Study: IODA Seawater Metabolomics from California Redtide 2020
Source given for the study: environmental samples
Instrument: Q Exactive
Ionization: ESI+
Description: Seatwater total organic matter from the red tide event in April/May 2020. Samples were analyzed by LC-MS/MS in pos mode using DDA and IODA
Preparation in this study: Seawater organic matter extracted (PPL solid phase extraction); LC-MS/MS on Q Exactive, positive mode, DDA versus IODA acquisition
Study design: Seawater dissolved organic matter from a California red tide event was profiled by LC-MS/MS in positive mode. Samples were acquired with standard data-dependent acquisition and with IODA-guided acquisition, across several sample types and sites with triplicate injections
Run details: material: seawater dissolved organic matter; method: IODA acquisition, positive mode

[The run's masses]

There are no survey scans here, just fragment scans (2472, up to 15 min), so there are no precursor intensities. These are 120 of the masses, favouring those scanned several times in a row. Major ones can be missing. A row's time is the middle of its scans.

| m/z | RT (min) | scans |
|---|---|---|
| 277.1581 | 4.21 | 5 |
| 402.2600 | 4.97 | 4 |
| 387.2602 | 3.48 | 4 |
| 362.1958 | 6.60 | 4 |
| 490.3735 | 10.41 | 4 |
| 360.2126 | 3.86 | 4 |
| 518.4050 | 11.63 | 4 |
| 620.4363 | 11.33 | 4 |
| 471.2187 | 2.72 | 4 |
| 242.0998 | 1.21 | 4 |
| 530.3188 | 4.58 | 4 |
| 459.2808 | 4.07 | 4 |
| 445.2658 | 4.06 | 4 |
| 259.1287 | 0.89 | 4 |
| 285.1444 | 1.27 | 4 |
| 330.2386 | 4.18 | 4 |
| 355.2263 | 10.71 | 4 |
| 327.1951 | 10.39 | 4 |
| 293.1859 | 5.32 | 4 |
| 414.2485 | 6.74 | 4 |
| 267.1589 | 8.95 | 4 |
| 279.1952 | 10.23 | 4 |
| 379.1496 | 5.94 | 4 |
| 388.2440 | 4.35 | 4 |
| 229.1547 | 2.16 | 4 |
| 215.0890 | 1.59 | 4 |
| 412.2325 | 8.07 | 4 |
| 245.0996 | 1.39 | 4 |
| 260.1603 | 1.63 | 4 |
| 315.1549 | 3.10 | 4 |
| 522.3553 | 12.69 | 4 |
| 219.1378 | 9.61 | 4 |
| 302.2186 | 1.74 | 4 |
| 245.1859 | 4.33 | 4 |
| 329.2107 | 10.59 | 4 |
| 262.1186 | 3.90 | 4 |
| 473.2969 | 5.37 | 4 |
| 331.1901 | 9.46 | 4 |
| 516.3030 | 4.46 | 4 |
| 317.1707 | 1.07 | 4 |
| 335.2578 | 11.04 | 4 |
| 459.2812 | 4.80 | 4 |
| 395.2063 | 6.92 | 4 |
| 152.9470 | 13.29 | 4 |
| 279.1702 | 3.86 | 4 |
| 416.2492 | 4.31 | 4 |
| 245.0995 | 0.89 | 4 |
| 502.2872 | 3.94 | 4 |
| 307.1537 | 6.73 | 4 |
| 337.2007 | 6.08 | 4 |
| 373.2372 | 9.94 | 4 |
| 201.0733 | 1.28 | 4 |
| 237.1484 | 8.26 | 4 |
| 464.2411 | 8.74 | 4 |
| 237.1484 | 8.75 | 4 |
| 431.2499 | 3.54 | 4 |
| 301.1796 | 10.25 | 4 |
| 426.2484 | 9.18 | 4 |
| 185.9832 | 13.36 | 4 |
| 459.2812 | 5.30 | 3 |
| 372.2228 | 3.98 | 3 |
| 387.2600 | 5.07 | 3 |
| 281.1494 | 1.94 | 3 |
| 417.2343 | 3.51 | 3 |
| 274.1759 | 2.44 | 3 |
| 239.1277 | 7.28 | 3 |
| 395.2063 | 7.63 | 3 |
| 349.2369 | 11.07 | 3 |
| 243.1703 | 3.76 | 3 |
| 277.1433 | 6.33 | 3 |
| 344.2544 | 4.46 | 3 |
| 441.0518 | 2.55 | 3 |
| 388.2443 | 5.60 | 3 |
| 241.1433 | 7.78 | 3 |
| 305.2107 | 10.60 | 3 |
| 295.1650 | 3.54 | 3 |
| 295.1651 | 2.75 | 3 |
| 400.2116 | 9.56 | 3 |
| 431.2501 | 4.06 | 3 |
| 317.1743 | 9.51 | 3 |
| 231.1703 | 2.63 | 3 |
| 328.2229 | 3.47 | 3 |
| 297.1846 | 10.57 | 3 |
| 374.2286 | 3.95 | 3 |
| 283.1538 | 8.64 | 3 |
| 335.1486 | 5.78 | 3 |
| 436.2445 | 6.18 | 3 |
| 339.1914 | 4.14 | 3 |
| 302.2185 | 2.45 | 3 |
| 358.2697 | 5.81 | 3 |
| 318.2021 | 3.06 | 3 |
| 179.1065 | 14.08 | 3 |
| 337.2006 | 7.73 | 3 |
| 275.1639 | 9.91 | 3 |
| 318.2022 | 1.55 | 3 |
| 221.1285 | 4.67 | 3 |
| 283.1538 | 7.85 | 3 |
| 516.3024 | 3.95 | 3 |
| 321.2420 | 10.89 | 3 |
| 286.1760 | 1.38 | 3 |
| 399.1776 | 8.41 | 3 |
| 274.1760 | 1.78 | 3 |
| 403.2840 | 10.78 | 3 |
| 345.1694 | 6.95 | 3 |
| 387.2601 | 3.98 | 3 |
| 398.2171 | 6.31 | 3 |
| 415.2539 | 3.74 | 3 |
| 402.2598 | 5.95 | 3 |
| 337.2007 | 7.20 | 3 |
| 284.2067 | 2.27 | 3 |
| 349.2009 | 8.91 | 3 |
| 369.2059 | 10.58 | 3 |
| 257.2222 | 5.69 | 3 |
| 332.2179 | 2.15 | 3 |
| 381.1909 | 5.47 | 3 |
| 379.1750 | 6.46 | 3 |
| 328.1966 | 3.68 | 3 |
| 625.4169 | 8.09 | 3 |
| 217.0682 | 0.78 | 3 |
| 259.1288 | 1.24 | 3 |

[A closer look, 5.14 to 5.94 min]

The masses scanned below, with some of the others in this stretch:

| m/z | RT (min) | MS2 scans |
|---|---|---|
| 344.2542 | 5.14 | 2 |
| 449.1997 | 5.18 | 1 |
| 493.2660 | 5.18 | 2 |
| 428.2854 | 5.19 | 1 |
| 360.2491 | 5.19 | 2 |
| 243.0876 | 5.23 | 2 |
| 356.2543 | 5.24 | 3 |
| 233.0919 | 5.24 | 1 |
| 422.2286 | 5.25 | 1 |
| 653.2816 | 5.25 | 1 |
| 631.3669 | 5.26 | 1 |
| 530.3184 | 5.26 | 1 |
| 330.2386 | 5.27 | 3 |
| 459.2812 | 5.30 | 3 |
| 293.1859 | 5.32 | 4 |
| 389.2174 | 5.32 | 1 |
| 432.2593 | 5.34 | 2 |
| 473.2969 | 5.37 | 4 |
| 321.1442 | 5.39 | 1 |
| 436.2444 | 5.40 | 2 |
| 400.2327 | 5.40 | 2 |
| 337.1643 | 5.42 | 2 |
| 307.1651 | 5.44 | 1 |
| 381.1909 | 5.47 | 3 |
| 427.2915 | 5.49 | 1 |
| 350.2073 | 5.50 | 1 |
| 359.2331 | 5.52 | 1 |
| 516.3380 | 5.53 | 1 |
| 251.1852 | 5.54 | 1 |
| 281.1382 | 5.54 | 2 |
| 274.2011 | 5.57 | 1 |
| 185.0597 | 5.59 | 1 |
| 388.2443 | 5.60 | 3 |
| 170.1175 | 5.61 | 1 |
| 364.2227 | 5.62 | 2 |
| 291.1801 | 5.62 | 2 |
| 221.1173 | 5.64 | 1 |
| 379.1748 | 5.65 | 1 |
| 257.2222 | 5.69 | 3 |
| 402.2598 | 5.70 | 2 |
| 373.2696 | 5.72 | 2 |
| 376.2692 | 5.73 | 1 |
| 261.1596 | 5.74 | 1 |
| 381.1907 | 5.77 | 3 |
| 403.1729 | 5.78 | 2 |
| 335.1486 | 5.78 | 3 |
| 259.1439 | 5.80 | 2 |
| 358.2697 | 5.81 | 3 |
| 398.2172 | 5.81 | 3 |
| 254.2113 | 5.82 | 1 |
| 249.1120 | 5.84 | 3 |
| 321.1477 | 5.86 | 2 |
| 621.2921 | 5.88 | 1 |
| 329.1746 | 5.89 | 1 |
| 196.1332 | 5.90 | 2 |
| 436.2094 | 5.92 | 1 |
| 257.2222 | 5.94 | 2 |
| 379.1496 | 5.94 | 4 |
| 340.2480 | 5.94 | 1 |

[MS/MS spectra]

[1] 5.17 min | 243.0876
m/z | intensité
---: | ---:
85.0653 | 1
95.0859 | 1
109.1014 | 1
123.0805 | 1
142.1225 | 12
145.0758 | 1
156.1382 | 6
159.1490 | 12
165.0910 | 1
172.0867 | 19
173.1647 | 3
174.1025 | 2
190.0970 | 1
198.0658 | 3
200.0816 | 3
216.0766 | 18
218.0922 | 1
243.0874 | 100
Tentatively lumichrome, Cc1cc2nc3[nH]c(=O)[nH]c(=O)c3nc2cc1C or a related isomer (C12H10N4O2, [M+H]+).
Peaks: 172.0867 C10H10N3+; 198.0658 C11H8N3O+; 200.0816 C11H10N3O+; 216.0766 C11H10N3O2+; 243.0874 C12H11N4O2+ precursor

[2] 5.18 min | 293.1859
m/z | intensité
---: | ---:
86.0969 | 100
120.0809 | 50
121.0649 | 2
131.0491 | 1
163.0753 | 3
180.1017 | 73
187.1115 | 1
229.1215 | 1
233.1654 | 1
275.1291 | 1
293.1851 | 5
Likely COC(=O)C(Cc1ccccc1)NC(=O)C(N)CC(C)C or a close isomer (C16H24N2O3, [M+H]+). Class: Carboxylic acids and derivatives.
Peaks: 86.0969 C5H12N+; 120.0809 C8H10N+; 180.1017 C10H14NO2+; 293.1851 C16H25N2O3+ precursor

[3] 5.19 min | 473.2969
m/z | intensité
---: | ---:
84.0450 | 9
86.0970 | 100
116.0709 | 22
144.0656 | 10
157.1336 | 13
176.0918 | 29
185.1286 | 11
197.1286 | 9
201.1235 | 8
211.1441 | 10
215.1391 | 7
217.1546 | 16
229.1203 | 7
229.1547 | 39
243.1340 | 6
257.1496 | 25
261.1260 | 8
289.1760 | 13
Likely formula C22H40N4O7 ([M+H]+, ion C22H41N4O7+). A better scan would help confirm this.
Peaks: 84.0450 C4H6NO+; 86.0970 C5H12N+; 116.0709 C5H10NO2+; 144.0656 C6H10NO3+; 157.1336 C8H17N2O+; 176.0918 C7H14NO4+; 185.1286 C9H17N2O2+; 197.1286 C10H17N2O2+; 201.1235 C9H17N2O3+; 211.1441 C11H19N2O2+; 215.1391 C10H19N2O3+; 217.1546 C10H21N2O3+; 229.1547 C11H21N2O3+; 243.1340 C11H19N2O4+; 257.1496 C12H21N2O4+; 289.1760 C13H25N2O5+

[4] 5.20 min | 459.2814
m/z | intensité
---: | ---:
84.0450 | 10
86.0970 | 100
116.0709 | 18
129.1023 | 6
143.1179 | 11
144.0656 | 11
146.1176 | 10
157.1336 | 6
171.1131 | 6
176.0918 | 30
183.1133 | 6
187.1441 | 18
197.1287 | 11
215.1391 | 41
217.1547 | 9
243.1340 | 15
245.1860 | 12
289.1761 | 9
Ion formula probably C21H39N4O7+.
Peaks: 84.0450 C4H6NO+; 86.0970 C5H12N+; 116.0709 C5H10NO2+; 129.1023 C6H13N2O+; 143.1179 C7H15N2O+; 144.0656 C6H10NO3+; 146.1176 C7H16NO2+; 157.1336 C8H17N2O+; 171.1131 C8H15N2O2+; 176.0918 C7H14NO4+; 183.1133 C9H15N2O2+; 187.1441 C9H19N2O2+; 197.1287 C10H17N2O2+; 215.1391 C10H19N2O3+; 217.1547 C10H21N2O3+; 243.1340 C11H19N2O4+; 245.1860 C12H25N2O3+; 289.1761 C13H25N2O5+

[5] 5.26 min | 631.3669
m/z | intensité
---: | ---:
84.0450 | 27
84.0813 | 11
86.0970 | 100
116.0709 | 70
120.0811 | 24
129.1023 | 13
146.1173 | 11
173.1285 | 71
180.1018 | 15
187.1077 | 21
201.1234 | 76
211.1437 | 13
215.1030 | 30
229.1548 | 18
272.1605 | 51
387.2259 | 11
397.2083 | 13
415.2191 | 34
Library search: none. No confident formula. Fragments with one fitting formula: 173.1285 C8H17N2O2+, 146.1173 C7H16NO2+, 129.1023 C6H13N2O+, 120.0811 C8H10N+, 116.0709 C5H10NO2+, 84.0813 C5H10N+.

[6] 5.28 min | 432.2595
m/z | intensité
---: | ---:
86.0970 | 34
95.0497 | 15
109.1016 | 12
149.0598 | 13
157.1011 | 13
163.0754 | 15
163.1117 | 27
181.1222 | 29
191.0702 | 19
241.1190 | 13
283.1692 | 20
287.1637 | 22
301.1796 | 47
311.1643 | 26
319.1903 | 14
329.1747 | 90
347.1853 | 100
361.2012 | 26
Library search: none. Candidate ion formulas, none certain: C21H38NO8+, score 0.44. Fragments with one fitting formula: 163.1117 C11H15O+, 157.1011 C12H13+, 109.1016 C8H13+, 95.0497 C6H7O+.

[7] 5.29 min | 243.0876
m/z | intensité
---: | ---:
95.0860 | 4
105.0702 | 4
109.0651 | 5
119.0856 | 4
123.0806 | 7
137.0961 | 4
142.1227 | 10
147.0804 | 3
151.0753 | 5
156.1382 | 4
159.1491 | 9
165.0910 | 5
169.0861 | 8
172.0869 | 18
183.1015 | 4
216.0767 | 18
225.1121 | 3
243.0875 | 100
Tentatively lumichrome, Cc1cc2nc3[nH]c(=O)[nH]c(=O)c3nc2cc1C or a related isomer (C12H10N4O2, [M+H]+).

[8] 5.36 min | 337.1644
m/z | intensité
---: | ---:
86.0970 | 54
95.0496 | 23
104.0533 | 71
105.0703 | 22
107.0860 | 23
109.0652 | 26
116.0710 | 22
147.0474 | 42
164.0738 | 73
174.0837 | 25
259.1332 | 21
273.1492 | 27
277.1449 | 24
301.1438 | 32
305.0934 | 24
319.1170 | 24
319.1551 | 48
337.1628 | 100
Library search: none. No confident formula. Neutral losses: H2O to 319.1551, 2 H2O to 301.1438, CH2O2 + H2O to 273.1492. Fragments with one fitting formula: 116.0710 C5H10NO2+, 109.0652 C7H9O+, 107.0860 C8H11+, 105.0703 C8H9+, 95.0496 C6H7O+.

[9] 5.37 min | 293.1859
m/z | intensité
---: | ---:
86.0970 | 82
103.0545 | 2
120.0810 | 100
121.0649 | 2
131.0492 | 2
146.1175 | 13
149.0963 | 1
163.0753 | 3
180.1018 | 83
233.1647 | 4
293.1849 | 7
Likely COC(=O)C(Cc1ccccc1)NC(=O)C(N)CC(C)C or a close isomer (C16H24N2O3, [M+H]+). Class: Carboxylic acids and derivatives.
Peaks: 86.0970 C5H12N+; 120.0810 C8H10N+; 146.1175 C7H16NO2+; 180.1018 C10H14NO2+; 293.1849 C16H25N2O3+ precursor

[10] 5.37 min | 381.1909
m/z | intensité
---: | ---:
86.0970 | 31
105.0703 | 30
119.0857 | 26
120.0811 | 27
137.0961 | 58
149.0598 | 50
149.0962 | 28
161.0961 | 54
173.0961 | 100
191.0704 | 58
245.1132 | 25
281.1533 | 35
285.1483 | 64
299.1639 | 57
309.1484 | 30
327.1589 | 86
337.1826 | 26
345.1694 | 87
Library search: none. No confident formula. Neutral losses: 2 H2O to 345.1694, 3 H2O to 327.1589. Fragments with one fitting formula: 137.0961 C9H13O+, 120.0811 C8H10N+, 119.0857 C9H11+, 105.0703 C8H9+.

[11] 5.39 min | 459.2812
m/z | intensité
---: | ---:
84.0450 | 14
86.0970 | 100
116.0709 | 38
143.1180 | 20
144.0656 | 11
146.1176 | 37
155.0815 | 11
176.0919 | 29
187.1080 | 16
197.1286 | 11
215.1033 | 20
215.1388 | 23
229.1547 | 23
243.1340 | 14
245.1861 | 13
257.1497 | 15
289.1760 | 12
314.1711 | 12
Ion formula probably C21H39N4O7+.
Peaks: 84.0450 C4H6NO+; 86.0970 C5H12N+; 116.0709 C5H10NO2+; 143.1180 C7H15N2O+; 144.0656 C6H10NO3+; 146.1176 C7H16NO2+; 155.0815 C7H11N2O2+; 176.0919 C7H14NO4+; 187.1080 C8H15N2O3+; 197.1286 C10H17N2O2+; 215.1033 C9H15N2O4+; 215.1388 C10H19N2O3+; 229.1547 C11H21N2O3+; 243.1340 C11H19N2O4+; 245.1861 C12H25N2O3+; 257.1497 C12H21N2O4+; 289.1760 C13H25N2O5+; 314.1711 C14H24N3O5+

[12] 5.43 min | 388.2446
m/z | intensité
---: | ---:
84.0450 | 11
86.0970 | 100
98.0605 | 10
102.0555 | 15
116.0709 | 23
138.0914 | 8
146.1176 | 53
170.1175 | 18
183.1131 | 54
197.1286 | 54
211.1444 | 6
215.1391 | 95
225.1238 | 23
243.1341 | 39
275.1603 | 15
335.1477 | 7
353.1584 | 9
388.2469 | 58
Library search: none. No confident formula. Fragments with one fitting formula: 170.1175 C9H16NO2+, 146.1176 C7H16NO2+, 138.0914 C8H12NO+, 116.0709 C5H10NO2+, 102.0555 C4H8NO2+, 98.0605 C5H8NO+.

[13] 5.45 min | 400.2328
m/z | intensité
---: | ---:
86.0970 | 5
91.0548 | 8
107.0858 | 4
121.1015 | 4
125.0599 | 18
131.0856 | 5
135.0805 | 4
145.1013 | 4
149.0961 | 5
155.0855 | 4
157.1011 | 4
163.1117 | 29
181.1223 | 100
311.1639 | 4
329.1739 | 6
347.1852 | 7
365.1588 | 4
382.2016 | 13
Likely formula C20H30O7 ([M+NH4]+, ion C20H34NO7+).
Peaks: 91.0548 C7H7+; 107.0858 C8H11+; 125.0599 C7H9O2+; 155.0855 C12H11+; 157.1011 C12H13+; 163.1117 C11H15O+; 181.1223 C11H17O2+; 311.1639 C20H23O3+; 347.1852 C20H27O5+

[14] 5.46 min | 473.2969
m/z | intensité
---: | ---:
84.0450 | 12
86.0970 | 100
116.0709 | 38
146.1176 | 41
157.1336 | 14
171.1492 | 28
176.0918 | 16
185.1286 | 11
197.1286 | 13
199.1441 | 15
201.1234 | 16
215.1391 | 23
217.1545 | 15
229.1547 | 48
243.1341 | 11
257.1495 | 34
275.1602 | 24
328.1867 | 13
Likely formula C22H40N4O7 ([M+H]+, ion C22H41N4O7+). A better scan would help confirm this.
Peaks: 84.0450 C4H6NO+; 86.0970 C5H12N+; 116.0709 C5H10NO2+; 146.1176 C7H16NO2+; 157.1336 C8H17N2O+; 171.1492 C9H19N2O+; 176.0918 C7H14NO4+; 185.1286 C9H17N2O2+; 197.1286 C10H17N2O2+; 199.1441 C10H19N2O2+; 201.1234 C9H17N2O3+; 215.1391 C10H19N2O3+; 217.1545 C10H21N2O3+; 229.1547 C11H21N2O3+; 243.1341 C11H19N2O4+; 257.1495 C12H21N2O4+; 275.1602 C12H23N2O5+; 328.1867 C15H26N3O5+

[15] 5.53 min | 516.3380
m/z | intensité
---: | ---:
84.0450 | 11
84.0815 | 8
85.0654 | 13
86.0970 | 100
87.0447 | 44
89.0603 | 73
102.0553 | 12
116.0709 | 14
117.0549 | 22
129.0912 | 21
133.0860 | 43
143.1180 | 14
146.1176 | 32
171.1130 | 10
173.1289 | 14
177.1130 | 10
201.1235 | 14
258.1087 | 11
Ion formula probably C24H46N5O7+. The call may need more than this one scan.
Peaks: 84.0450 C4H6NO+; 84.0815 C5H10N+; 85.0654 C5H9O+; 86.0970 C5H12N+; 87.0447 C4H7O2+; 102.0553 C4H8NO2+; 116.0709 C5H10NO2+; 117.0549 C5H9O3+; 129.0912 C7H13O2+; 143.1180 C7H15N2O+; 146.1176 C7H16NO2+; 171.1130 C8H15N2O2+; 173.1289 C8H17N2O2+; 201.1235 C9H17N2O3+; 258.1087 C10H16N3O5+

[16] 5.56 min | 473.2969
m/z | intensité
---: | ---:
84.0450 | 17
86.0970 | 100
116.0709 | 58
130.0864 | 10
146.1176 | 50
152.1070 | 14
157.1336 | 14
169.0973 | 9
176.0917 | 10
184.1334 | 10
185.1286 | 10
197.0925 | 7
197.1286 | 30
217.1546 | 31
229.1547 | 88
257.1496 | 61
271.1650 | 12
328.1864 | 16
Likely formula C22H40N4O7 ([M+H]+, ion C22H41N4O7+). A better scan would help confirm this.
Peaks: 84.0450 C4H6NO+; 86.0970 C5H12N+; 116.0709 C5H10NO2+; 130.0864 C6H12NO2+; 146.1176 C7H16NO2+; 152.1070 C9H14NO+; 157.1336 C8H17N2O+; 169.0973 C8H13N2O2+; 176.0917 C7H14NO4+; 184.1334 C10H18NO2+; 185.1286 C9H17N2O2+; 197.0925 C9H13N2O3+; 197.1286 C10H17N2O2+; 217.1546 C10H21N2O3+; 229.1547 C11H21N2O3+; 257.1496 C12H21N2O4+; 271.1650 C13H23N2O4+; 328.1864 C15H26N3O5+

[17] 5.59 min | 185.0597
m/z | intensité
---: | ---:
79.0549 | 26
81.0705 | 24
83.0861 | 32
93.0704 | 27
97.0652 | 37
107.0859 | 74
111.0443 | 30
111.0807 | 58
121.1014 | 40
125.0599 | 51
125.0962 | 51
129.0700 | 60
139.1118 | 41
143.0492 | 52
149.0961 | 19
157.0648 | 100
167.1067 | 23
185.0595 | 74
The ion is C12H9O2+.

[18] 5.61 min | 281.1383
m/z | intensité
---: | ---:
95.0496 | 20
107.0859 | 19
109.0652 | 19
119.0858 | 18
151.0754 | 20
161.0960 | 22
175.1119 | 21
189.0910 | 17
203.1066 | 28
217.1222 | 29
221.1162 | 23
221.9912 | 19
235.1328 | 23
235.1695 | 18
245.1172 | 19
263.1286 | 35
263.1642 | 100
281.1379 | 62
Likely formula C15H20O5 ([M+H]+, ion C15H21O5+).
Peaks: 95.0496 C6H7O+; 107.0859 C8H11+; 109.0652 C7H9O+; 119.0858 C9H11+; 151.0754 C9H11O2+; 161.0960 C11H13O+; 175.1119 C12H15O+; 189.0910 C12H13O2+; 203.1066 C13H15O2+; 217.1222 C14H17O2+; 235.1328 C14H19O3+; 245.1172 C15H17O3+; 263.1286 C15H19O4+; 281.1379 C15H21O5+ precursor

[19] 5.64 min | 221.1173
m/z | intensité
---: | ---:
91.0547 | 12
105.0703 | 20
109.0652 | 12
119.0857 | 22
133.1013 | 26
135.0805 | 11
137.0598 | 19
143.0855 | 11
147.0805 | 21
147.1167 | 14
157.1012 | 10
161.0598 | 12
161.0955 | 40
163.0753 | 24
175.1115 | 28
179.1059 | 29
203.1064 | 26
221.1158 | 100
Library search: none. No confident formula. Neutral losses: H2O to 203.1064, C2H2O to 179.1059, CH2O2 to 175.1115, C2H4O2 to 161.0955. Fragments with one fitting formula: 157.1012 C12H13+, 147.1167 C11H15+, 143.0855 C11H11+, 137.0598 C8H9O2+, 119.0857 C9H11+, 109.0652 C7H9O+, 105.0703 C8H9+, 91.0547 C7H7+.

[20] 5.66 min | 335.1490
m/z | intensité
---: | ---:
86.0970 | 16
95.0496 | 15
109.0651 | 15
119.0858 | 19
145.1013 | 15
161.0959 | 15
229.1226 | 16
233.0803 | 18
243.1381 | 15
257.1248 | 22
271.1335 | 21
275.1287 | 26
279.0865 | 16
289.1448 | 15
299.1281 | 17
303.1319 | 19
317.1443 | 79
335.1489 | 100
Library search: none. No confident formula. Neutral losses: 2 H2O to 299.1281, C4H8 to 279.0865, C2H4O2 to 275.1287, CH2O2 + H2O to 271.1335. Fragments with one fitting formula: 161.0959 C11H13O+, 119.0858 C9H11+, 109.0651 C7H9O+, 95.0496 C6H7O+.

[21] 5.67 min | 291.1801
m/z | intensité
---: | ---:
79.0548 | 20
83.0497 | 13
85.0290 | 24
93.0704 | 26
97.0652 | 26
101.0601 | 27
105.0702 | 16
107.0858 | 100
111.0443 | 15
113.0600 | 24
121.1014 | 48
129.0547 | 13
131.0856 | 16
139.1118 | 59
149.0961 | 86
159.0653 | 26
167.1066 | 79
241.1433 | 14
Likely formula C14H26O6 ([M+H]+, ion C14H27O6+).
Peaks: 79.0548 C6H7+; 83.0497 C5H7O+; 85.0290 C4H5O2+; 93.0704 C7H9+; 97.0652 C6H9O+; 101.0601 C5H9O2+; 105.0702 C8H9+; 107.0858 C8H11+; 111.0443 C6H7O2+; 113.0600 C6H9O2+; 129.0547 C6H9O3+; 139.1118 C9H15O+; 159.0653 C7H11O4+; 241.1433 C13H21O4+

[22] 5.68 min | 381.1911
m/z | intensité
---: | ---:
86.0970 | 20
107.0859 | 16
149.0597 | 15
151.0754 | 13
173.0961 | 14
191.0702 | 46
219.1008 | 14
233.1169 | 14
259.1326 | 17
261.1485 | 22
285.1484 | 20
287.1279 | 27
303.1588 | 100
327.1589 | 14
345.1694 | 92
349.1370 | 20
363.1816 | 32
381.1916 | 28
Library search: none. No confident formula. Neutral losses: H2O to 363.1816, 2 H2O to 345.1694, 3 H2O to 327.1589. Fragments with one fitting formula: 151.0754 C9H11O2+, 107.0859 C8H11+.

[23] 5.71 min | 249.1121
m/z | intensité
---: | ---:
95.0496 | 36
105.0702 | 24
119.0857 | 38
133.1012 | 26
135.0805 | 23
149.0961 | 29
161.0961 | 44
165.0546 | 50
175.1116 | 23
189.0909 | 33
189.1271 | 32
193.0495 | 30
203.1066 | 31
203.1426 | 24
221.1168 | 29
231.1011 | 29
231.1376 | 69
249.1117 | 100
The ion is C14H17O4+.
Peaks: 95.0496 C6H7O+; 105.0702 C8H9+; 119.0857 C9H11+; 161.0961 C11H13O+; 165.0546 C9H9O3+; 175.1116 C12H15O+; 189.0909 C12H13O2+; 193.0495 C10H9O4+; 203.1066 C13H15O2+; 221.1168 C13H17O3+; 231.1011 C14H15O3+; 249.1117 C14H17O4+ precursor

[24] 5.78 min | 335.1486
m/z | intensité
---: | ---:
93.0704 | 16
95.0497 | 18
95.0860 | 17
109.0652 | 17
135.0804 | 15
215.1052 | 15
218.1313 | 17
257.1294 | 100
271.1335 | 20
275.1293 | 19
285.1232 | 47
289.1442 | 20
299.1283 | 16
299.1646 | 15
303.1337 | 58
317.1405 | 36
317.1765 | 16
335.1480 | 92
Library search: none. No confident formula. Neutral losses: 2 H2O to 299.1283, CH2O2 to 289.1442, CH2O2 + H2O to 271.1335. Fragments with one fitting formula: 109.0652 C7H9O+, 95.0860 C7H11+, 95.0497 C6H7O+, 93.0704 C7H9+.

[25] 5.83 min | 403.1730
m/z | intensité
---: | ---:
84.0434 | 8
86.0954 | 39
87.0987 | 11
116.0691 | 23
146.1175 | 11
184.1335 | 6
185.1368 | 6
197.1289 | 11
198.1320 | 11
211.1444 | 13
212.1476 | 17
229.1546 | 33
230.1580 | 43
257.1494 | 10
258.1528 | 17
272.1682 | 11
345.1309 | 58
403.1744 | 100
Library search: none. No confident formula. Fragments with one fitting formula: 146.1175 C7H16NO2+.

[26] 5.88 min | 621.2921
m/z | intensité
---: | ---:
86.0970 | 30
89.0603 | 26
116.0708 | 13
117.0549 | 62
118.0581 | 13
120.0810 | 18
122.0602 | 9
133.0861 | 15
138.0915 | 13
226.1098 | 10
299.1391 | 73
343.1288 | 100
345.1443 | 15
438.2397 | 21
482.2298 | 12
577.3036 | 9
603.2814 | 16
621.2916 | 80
Ion formula probably C33H41N4O8+.
Peaks: 86.0970 C5H12N+; 116.0708 C5H10NO2+; 117.0549 C5H9O3+; 120.0810 C8H10N+; 122.0602 C7H8NO+; 138.0915 C8H12NO+; 226.1098 C14H14N2O+•; 299.1391 C17H19N2O3+; 343.1288 C18H19N2O5+; 345.1443 C18H21N2O5+; 438.2397 C25H32N3O4+; 482.2298 C26H32N3O6+; 577.3036 C32H41N4O6+; 603.2814 C33H39N4O7+; 621.2916 C33H41N4O8+ precursor
Possible structures for C33H40N4O8 [M+H]+ (probability): C=CC1=C(C)C(=O)NC1(O)Cc1[nH]c(Cc2[nH]c3c(c2C)C(=O)CC3=C2NC(C(=O)O)C(C)C2CCC(=O)O)c(CC)c1CO, p=20%; other, p=80%

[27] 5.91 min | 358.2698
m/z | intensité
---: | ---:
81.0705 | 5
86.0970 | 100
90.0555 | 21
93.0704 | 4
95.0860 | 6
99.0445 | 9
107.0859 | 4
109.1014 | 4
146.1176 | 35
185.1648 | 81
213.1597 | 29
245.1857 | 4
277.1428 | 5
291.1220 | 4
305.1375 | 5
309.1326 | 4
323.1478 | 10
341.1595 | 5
Tentatively Leu-Leu-Ile, CCC(C)C(NC(=O)C(CC(C)C)NC(=O)C(N)CC(C)C)C(=O)O or a related isomer (C18H35N3O4, [M+H]+). Class: Polypeptides.
Peaks: 81.0705 C6H9+; 86.0970 C5H12N+; 90.0555 C3H8NO2+; 95.0860 C7H11+; 99.0445 C5H7O2+; 109.1014 C8H13+; 146.1176 C7H16NO2+; 185.1648 C10H21N2O+; 213.1597 C11H21N2O2+

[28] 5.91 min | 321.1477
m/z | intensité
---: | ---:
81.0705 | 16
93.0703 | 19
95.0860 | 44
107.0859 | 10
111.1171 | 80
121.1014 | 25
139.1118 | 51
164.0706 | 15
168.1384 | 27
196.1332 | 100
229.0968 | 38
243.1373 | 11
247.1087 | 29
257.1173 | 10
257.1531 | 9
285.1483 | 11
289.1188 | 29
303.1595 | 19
Ion formula probably C13H25N2O5S+.
Peaks: 81.0705 C6H9+; 93.0703 C7H9+; 95.0860 C7H11+; 107.0859 C8H11+; 111.1171 C8H15+; 139.1118 C9H15O+; 164.0706 C9H10NO2+; 168.1384 C10H18NO+; 196.1332 C11H18NO2+; 257.1173 C8H21N2O5S+
Possible structures for C13H24N2O5S [M+H]+ (probability): CCCCCCC=CC(=O)NCC(=O)NCCS(=O)(=O)O (in silico), p=14%; other, p=86%

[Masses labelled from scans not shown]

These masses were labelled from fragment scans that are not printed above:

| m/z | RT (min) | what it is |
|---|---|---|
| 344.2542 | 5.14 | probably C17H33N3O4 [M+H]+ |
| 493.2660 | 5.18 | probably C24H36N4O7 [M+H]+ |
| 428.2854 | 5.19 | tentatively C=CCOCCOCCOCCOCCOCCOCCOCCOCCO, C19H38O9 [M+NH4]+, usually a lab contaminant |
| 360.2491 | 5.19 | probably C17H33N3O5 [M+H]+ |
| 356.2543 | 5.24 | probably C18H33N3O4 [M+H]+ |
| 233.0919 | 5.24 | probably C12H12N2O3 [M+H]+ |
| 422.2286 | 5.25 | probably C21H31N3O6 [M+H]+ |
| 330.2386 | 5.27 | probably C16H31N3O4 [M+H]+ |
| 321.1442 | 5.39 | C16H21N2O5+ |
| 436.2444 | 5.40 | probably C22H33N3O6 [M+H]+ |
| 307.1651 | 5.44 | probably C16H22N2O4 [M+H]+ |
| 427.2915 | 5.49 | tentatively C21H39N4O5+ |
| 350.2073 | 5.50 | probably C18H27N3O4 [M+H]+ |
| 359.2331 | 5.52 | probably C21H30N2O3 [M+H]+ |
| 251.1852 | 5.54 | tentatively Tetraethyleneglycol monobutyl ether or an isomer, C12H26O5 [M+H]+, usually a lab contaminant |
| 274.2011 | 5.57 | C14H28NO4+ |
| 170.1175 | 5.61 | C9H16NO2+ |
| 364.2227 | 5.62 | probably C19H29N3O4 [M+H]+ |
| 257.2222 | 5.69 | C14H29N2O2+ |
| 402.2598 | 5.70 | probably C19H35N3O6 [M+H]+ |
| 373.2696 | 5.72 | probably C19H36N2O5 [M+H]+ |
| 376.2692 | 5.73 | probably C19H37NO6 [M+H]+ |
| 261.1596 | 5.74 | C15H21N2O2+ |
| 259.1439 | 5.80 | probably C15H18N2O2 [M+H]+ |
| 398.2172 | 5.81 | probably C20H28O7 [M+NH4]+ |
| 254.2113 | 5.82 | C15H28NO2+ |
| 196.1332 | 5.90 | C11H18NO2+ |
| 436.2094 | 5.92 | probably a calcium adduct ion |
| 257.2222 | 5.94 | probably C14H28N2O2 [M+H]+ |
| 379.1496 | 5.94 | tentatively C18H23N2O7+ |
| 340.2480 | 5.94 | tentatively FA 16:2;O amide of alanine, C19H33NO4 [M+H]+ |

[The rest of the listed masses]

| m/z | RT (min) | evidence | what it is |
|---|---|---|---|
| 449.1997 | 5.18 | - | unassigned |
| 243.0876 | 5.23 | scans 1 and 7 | tentatively lumichrome or an isomer, C12H10N4O2 [M+H]+ |
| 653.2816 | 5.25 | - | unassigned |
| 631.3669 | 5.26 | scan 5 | unassigned |
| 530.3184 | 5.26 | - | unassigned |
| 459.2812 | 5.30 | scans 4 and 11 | tentatively C21H39N4O7+ |
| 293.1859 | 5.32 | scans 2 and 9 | likely COC(=O)C(Cc1ccccc1)NC(=O)C(N)CC(C)C or an isomer, C16H24N2O3 [M+H]+ |
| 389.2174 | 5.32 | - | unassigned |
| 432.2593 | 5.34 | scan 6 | unassigned |
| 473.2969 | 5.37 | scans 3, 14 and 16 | probably C22H40N4O7 [M+H]+ |
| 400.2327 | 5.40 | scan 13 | probably C20H30O7 [M+NH4]+ |
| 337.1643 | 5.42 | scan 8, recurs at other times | unassigned (perhaps background, or a peak's tail) |
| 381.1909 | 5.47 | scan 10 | unassigned |
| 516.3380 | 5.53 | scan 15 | tentatively C24H46N5O7+ |
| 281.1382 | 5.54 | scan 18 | probably C15H20O5 [M+H]+ |
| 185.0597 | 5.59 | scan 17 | probably C12H9O2+ |
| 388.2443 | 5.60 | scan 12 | unassigned |
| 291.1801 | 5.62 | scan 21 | probably C14H26O6 [M+H]+ |
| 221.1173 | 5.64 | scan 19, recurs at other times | unassigned (perhaps background, or a peak's tail) |
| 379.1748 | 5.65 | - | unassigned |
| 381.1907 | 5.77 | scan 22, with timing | probably [M+H]+ of the molecule that gives 398.2172 (C20H28O7) |
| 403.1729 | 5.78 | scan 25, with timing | probably [M+Na]+ of the molecule that gives 398.2172 (C20H28O7) |
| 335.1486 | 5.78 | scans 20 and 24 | unassigned |
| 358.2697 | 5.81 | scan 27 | tentatively Leu-Leu-Ile or an isomer, C18H35N3O4 [M+H]+ |
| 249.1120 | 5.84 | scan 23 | C14H17O4+ |
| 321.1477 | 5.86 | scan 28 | tentatively C13H25N2O5S+ |
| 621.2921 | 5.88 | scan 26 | tentatively C33H41N4O8+ |
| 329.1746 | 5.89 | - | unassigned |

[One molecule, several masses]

- At 5.81 min, 3 masses probably come from one molecule, C20H28O7: 398.2172 [M+NH4]+, 381.1907 [M+H]+ and 403.1729 [M+Na]+.